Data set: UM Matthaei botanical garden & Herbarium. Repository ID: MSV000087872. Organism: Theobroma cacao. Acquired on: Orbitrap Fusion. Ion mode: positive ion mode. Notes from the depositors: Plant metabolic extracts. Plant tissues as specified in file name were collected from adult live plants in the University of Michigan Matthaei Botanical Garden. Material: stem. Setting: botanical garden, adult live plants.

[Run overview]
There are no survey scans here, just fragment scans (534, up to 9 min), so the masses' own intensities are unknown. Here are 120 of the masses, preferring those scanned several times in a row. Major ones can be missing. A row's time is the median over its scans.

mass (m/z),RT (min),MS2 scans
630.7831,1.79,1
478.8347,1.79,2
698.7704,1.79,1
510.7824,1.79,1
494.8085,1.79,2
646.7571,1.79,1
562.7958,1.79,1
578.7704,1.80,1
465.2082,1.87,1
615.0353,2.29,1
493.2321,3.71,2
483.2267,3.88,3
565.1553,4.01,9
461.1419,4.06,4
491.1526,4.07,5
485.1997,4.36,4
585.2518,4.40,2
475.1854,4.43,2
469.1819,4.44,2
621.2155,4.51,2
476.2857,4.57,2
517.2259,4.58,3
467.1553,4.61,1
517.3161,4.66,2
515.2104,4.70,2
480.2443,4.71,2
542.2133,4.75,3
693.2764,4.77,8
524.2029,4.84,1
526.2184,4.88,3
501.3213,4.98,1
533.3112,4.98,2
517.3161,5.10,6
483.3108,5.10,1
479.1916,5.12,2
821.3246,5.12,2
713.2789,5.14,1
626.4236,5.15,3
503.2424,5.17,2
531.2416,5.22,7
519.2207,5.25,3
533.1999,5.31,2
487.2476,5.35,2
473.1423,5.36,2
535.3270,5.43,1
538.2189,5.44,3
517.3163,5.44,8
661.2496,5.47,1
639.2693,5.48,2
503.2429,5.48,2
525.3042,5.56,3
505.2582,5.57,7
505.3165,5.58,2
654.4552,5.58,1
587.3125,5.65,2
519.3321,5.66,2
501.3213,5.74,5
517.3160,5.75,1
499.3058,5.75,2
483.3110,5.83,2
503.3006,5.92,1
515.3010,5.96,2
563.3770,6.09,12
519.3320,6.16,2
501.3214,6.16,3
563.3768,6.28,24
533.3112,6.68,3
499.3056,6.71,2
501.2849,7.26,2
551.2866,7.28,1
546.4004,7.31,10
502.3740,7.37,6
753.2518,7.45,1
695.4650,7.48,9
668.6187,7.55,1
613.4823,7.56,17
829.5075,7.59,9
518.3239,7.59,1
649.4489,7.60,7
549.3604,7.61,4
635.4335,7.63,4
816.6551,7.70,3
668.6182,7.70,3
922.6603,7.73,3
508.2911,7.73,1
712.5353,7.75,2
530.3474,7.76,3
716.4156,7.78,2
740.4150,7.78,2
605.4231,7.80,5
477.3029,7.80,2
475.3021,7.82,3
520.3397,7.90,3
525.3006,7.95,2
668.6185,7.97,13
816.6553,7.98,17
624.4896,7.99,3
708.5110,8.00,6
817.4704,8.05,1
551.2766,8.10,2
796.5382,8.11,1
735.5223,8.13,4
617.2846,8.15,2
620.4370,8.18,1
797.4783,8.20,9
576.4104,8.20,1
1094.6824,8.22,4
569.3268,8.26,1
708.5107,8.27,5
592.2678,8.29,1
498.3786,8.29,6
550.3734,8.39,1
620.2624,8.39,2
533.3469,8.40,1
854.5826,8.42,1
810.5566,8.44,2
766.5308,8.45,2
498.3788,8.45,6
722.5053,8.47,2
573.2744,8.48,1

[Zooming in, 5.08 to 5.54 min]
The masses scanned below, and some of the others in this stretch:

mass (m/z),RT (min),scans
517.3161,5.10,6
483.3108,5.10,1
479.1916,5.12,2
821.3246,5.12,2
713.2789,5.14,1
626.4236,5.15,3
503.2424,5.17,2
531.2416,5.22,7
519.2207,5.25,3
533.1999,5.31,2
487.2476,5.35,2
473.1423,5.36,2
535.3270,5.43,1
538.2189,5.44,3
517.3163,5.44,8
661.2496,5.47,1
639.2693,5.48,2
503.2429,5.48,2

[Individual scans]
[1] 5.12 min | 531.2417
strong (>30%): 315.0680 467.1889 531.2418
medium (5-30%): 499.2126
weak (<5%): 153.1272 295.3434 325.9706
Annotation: Tentative composition C25H39O12+. This scan alone may not settle the call.

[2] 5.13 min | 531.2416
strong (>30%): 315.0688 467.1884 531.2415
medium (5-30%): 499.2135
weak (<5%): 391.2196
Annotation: Tentative composition C25H39O12+. This scan alone may not settle the call.

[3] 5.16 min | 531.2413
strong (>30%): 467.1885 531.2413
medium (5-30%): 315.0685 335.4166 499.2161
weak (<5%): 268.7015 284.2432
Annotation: Tentative composition C25H39O12+. This scan alone may not settle the call.

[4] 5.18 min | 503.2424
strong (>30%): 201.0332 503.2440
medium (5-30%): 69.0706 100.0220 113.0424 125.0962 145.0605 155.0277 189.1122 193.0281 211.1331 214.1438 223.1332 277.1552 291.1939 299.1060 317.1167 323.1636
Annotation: Small ions: 145.0605 C5H9N2O3+, 125.0962 C8H13O+, 69.0706 C5H9+. Formula candidates: C23H39N2O8S+ 0.13.

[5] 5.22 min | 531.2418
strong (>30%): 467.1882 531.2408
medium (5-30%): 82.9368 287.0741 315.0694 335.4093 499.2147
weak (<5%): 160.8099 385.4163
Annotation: Neutral losses: CH4O to 499.2147. Formula candidates: C29H39O7S+ 0.45.

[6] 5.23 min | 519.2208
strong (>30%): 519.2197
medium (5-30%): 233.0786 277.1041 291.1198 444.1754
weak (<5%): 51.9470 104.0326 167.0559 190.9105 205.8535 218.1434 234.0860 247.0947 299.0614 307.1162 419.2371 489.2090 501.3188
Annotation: Tentative composition C25H36NaO10+. This scan alone may not settle the call. (p = 0.72).
Peak formulas, by exact mass: m/z 167.0559 C5H11O6+; m/z 233.0786 C11H14NaO4+; m/z 234.0860 C11H15NaO4+•; m/z 247.0947 C12H16NaO4+; m/z 277.1041 C13H18NaO5+; m/z 291.1198 C14H20NaO5+; m/z 307.1162 C14H20NaO6+; m/z 444.1754 C22H29NaO8+•; m/z 489.2090 C24H34NaO9+; m/z 519.2197 precursor

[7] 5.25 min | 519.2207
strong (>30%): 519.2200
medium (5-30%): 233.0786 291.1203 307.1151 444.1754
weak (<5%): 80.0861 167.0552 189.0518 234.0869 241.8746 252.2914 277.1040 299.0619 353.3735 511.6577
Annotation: Tentative composition C25H36NaO10+. This scan alone may not settle the call. (p = 0.72).
Peak formulas, by exact mass: m/z 167.0552 C5H11O6+; m/z 189.0518 C9H10NaO3+; m/z 233.0786 C11H14NaO4+; m/z 234.0869 C11H15NaO4+•; m/z 277.1040 C13H18NaO5+; m/z 291.1203 C14H20NaO5+; m/z 307.1151 C14H20NaO6+; m/z 444.1754 C22H29NaO8+•; m/z 519.2200 precursor

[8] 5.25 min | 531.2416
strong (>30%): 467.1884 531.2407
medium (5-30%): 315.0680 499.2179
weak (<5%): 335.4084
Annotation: Formula candidates: C29H39O7S+ 0.17.

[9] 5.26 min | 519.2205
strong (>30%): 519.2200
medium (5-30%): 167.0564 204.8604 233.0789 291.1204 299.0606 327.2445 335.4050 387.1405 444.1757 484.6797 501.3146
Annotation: Tentative composition C25H36NaO10+. This scan alone may not settle the call.

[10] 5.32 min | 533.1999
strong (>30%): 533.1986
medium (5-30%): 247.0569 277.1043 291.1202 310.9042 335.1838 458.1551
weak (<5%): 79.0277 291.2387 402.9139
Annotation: Tentative composition C25H34NaO11+. (p = 0.73).
Peak formulas, by exact mass: m/z 247.0569 C11H12NaO5+; m/z 277.1043 C13H18NaO5+; m/z 291.1202 C14H20NaO5+; m/z 335.1838 C17H28NaO5+; m/z 458.1551 C22H27NaO9+•; m/z 533.1986 precursor

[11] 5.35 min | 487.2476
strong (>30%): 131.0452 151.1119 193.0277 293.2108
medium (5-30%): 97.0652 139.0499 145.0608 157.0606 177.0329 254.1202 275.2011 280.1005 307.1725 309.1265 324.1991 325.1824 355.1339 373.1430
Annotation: Formula candidates: C23H39N2O7S+ 0.52. If right, neutral C23H38N2O7S, [M+H]+. If C23H39N2O7S+: fragment formulas: 373.1430 C16H25N2O6S+, 355.1339 C16H23N2O5S+, 325.1824 C18H29O3S+, 324.1991 C18H30NO2S+, 309.1265 C15H21N2O3S+, 307.1725 C18H27O2S+, 293.2108 C18H29O3+, 280.1005 C14H18NO3S+, 275.2011 C18H27O2+, 254.1202 C13H20NO2S+, 157.0606 C6H9N2O3+, 151.1119 C10H15O+, 145.0608 C5H9N2O3+, 139.0499 C6H7N2O2+, 131.0452 C4H7N2O3+, 97.0652 C6H9O+.

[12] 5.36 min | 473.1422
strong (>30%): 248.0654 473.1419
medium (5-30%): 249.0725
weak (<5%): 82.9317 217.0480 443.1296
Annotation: The ion is C22H26NaO10+. (p = 0.99). Likely class: Organooxygen compounds.
Peak formulas, by exact mass: m/z 217.0480 C10H10NaO4+; m/z 248.0654 C11H13NaO5+•; m/z 249.0725 C11H14NaO5+; m/z 473.1419 precursor

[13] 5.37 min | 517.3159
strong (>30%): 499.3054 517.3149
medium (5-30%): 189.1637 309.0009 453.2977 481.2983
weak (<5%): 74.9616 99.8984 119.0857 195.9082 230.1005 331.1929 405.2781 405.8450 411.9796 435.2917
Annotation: Ion C30H45O7+, likely [M+H]+ of C30H44O7; structure open. (p = 0.84).
Peak formulas, by exact mass: m/z 119.0857 C9H11+; m/z 189.1637 C14H21+; m/z 405.2781 C28H37O2+; m/z 435.2917 C29H39O3+; m/z 499.3054 C30H43O6+; m/z 517.3149 precursor

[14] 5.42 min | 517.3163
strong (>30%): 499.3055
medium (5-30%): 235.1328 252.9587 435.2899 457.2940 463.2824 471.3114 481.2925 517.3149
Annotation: [M+H]+ of C30H44O7, probably Ganoderic acid B, CC(CC(=O)CC(C)C1CC(=O)C2(C)C3=C(C(=O)CC12C)C1(C)CCC(O)C(C)(C)C1CC3O)C(=O)O. (p = 0.82). Likely class: Prenol lipids.
Peak formulas, by exact mass: m/z 235.1328 C14H19O3+; m/z 435.2899 C29H39O3+; m/z 457.2940 C28H41O5+; m/z 463.2824 C30H39O4+; m/z 471.3114 C29H43O5+; m/z 499.3055 C30H43O6+; m/z 517.3149 precursor
Candidates for C30H44O7 [M+H]+, with the chance of each: 0.82 Ganoderic acid B, CC(CC(=O)CC(C)C1CC(=O)C2(C)C3=C(C(=O)CC12C)C1(C)CCC(O)C(C)(C)C1CC3O)C(=O)O; 0.18 other

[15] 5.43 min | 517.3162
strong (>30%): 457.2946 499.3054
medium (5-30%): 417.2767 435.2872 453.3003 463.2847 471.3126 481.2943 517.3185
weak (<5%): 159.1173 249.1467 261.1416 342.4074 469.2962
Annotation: Ion C30H45O7+, likely [M+H]+ of C30H44O7; structure open. (p = 0.81).
Peak formulas, by exact mass: m/z 453.3003 C29H41O4+; m/z 457.2946 C28H41O5+; m/z 463.2847 C30H39O4+; m/z 469.2962 C29H41O5+; m/z 471.3126 C29H43O5+; m/z 481.2943 C30H41O5+; m/z 499.3054 C30H43O6+; m/z 517.3185 precursor

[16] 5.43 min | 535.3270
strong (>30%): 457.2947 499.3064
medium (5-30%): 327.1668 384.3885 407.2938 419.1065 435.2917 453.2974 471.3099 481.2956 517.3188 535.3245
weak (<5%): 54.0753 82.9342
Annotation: Ion C30H47O8+, likely [M+H]+ of C30H46O8; structure open. (p = 0.73).
Peak formulas, by exact mass: m/z 407.2938 C28H39O2+; m/z 435.2917 C29H39O3+; m/z 457.2947 C28H41O5+; m/z 471.3099 C29H43O5+; m/z 481.2956 C30H41O5+; m/z 499.3064 C30H43O6+; m/z 517.3188 C30H45O7+; m/z 535.3245 precursor
Candidates for C30H46O8 [M+H]+, with the chance of each: 0.17 CC1(C)CCC2(C(=O)O)C(O)CC3(C)C(=CCC4C5(C)CC(O)C(O)C(CO)(C(=O)O)C5CCC43C)C2C1; 0.08 CC1CCC2(C(=O)O)CCC3(C)C(=CCC4C5(C)CC(O)C(O)C(CO)(C(=O)O)C5CCC43C)C2C1(C)O; 0.75 other

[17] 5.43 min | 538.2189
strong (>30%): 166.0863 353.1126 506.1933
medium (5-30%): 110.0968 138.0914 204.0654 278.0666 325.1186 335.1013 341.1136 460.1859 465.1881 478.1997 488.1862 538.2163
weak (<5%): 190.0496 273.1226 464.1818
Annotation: Ion C28H32N3O8+, likely [M+H]+ of C28H31N3O8; structure open. (p = 0.82).
Peak formulas, by exact mass: m/z 110.0968 C7H12N+; m/z 138.0914 C8H12NO+; m/z 166.0863 C9H12NO2+; m/z 190.0496 C10H8NO3+; m/z 204.0654 C11H10NO3+; m/z 273.1226 C15H17N2O3+; m/z 278.0666 C13H12NO6+; m/z 325.1186 C18H17N2O4+; m/z 335.1013 C19H15N2O4+; m/z 341.1136 C18H17N2O5+; m/z 353.1126 C19H17N2O5+; m/z 460.1859 C26H26N3O5+; m/z 464.1818 C25H26N3O6+; m/z 465.1881 C25H27N3O6+•; m/z 506.1933 C27H28N3O7+; m/z 538.2163 precursor

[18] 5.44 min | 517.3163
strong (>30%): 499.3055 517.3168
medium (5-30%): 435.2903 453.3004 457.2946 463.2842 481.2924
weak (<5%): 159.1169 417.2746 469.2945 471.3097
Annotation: Appears at about the same time as scan 16, and the two masses fit one molecule, C30H46O8, as [M+H]+ there and [M+H-H2O]+ here. That would make the ion C30H45O7+.
Peak formulas, by exact mass: m/z 435.2903 C29H39O3+; m/z 453.3004 C29H41O4+; m/z 457.2946 C28H41O5+; m/z 463.2842 C30H39O4+; m/z 469.2945 C29H41O5+; m/z 471.3097 C29H43O5+; m/z 499.3055 C30H43O6+; m/z 517.3168 precursor

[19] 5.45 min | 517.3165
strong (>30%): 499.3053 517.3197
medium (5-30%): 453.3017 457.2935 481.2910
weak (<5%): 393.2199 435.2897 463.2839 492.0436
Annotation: Comes out with scan 16, and the two masses fit one molecule, C30H46O8, as [M+H]+ there and [M+H-H2O]+ here. From this scan alone: [M+H]+ of C30H44O7, probably Ganoderic acid B, CC(CC(=O)CC(C)C1CC(=O)C2(C)C3=C(C(=O)CC12C)C1(C)CCC(O)C(C)(C)C1CC3O)C(=O)O. (p = 0.82).
Peak formulas, by exact mass: m/z 435.2897 C29H39O3+; m/z 453.3017 C29H41O4+; m/z 457.2935 C28H41O5+; m/z 463.2839 C30H39O4+; m/z 499.3053 C30H43O6+; m/z 517.3197 precursor
Candidates for C30H44O7 [M+H]+, with the chance of each: 0.82 Ganoderic acid B, CC(CC(=O)CC(C)C1CC(=O)C2(C)C3=C(C(=O)CC12C)C1(C)CCC(O)C(C)(C)C1CC3O)C(=O)O; 0.18 other

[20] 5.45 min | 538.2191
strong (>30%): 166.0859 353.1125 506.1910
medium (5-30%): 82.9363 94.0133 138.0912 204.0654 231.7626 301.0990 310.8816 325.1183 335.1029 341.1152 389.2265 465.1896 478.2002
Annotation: Ion C28H32N3O8+, likely [M+H]+ of C28H31N3O8; structure open. (p = 0.79).
Peak formulas, by exact mass: m/z 94.0133 CH4NO4+; m/z 138.0912 C8H12NO+; m/z 166.0859 C9H12NO2+; m/z 204.0654 C11H10NO3+; m/z 301.0990 C19H13N2O2+; m/z 325.1183 C18H17N2O4+; m/z 335.1029 C19H15N2O4+; m/z 341.1152 C18H17N2O5+; m/z 353.1125 C19H17N2O5+; m/z 506.1910 C27H28N3O7+

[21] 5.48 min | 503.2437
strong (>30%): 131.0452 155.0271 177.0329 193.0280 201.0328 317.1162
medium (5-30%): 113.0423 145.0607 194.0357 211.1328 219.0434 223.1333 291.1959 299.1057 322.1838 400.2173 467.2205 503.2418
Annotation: Tentative composition C22H40NaO11+. This ion alone may not settle the call. (p = 0.52).
Peak formulas, by exact mass: m/z 211.1328 C12H19O3+; m/z 223.1333 C13H19O3+; m/z 503.2418 precursor

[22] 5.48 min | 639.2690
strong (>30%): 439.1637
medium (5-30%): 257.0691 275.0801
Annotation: Formula candidates: C23H44N4NaO15+ 0.13.

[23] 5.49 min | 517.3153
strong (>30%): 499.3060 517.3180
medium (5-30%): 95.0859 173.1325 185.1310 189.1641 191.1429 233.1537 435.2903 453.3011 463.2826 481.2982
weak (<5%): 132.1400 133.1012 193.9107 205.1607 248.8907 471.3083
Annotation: Elutes with scan 16, and together they fit one molecule, C30H46O8, as [M+H]+ there and [M+H-H2O]+ here. So this ion is probably C30H45O7+.
Peak formulas, by exact mass: m/z 95.0859 C7H11+; m/z 133.1012 C10H13+; m/z 173.1325 C13H17+; m/z 189.1641 C14H21+; m/z 191.1429 C13H19O+; m/z 233.1537 C15H21O2+; m/z 435.2903 C29H39O3+; m/z 453.3011 C29H41O4+; m/z 463.2826 C30H39O4+; m/z 499.3060 C30H43O6+; m/z 517.3180 precursor

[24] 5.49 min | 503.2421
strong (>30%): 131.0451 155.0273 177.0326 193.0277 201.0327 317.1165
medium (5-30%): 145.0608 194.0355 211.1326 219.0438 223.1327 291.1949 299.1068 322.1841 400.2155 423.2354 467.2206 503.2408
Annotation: Neutral losses: 2 H2O to 467.2206. Small ions: 145.0608 C5H9N2O3+. Formula candidates: C23H39N2O8S+ 0.42.

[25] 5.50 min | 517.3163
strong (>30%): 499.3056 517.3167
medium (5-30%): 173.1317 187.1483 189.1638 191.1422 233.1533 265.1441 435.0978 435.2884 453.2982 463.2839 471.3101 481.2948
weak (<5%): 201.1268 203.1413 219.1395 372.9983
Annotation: Comes out with scan 16, and together they fit one molecule, C30H46O8, as [M+H]+ there and [M+H-H2O]+ here. The ion is then C30H45O7+.
Peak formulas, by exact mass: m/z 173.1317 C13H17+; m/z 187.1483 C14H19+; m/z 189.1638 C14H21+; m/z 191.1422 C13H19O+; m/z 201.1268 C14H17O+; m/z 233.1533 C15H21O2+; m/z 265.1441 C15H21O4+; m/z 435.2884 C29H39O3+; m/z 453.2982 C29H41O4+; m/z 463.2839 C30H39O4+; m/z 471.3101 C29H43O5+; m/z 481.2948 C30H41O5+; m/z 499.3056 C30H43O6+; m/z 517.3167 precursor

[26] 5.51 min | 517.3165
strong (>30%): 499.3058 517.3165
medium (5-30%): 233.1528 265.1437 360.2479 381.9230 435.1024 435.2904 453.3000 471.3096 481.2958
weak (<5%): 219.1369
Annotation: Appears at about the same time as scan 16, and together they fit one molecule, C30H46O8, as [M+H]+ there and [M+H-H2O]+ here. The ion is then C30H45O7+.
Peak formulas, by exact mass: m/z 233.1528 C15H21O2+; m/z 265.1437 C15H21O4+; m/z 435.2904 C29H39O3+; m/z 453.3000 C29H41O4+; m/z 471.3096 C29H43O5+; m/z 481.2958 C30H41O5+; m/z 499.3058 C30H43O6+; m/z 517.3165 precursor

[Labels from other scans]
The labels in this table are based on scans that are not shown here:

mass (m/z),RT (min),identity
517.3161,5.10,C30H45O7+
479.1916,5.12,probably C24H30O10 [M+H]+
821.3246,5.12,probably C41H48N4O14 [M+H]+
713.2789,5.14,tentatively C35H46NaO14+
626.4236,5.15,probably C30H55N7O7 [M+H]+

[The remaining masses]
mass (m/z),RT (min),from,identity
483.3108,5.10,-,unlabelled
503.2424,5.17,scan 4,unlabelled
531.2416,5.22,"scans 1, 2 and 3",tentatively C25H39O12+
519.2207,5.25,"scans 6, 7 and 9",tentatively C25H36NaO10+
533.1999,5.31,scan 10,tentatively C25H34NaO11+
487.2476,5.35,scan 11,unlabelled
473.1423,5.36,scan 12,C22H26NaO10+
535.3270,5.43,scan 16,probably C30H46O8 [M+H]+
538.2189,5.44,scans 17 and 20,probably C28H31N3O8 [M+H]+
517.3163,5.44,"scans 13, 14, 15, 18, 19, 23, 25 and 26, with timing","likely Ganoderic acid B, C30H44O7 [M+H]+, though it may just be [M+H-H2O]+ of the molecule that gives 535.3270 (C30H46O8)"
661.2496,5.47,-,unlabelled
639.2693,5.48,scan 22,unlabelled
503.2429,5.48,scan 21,tentatively C22H40NaO11+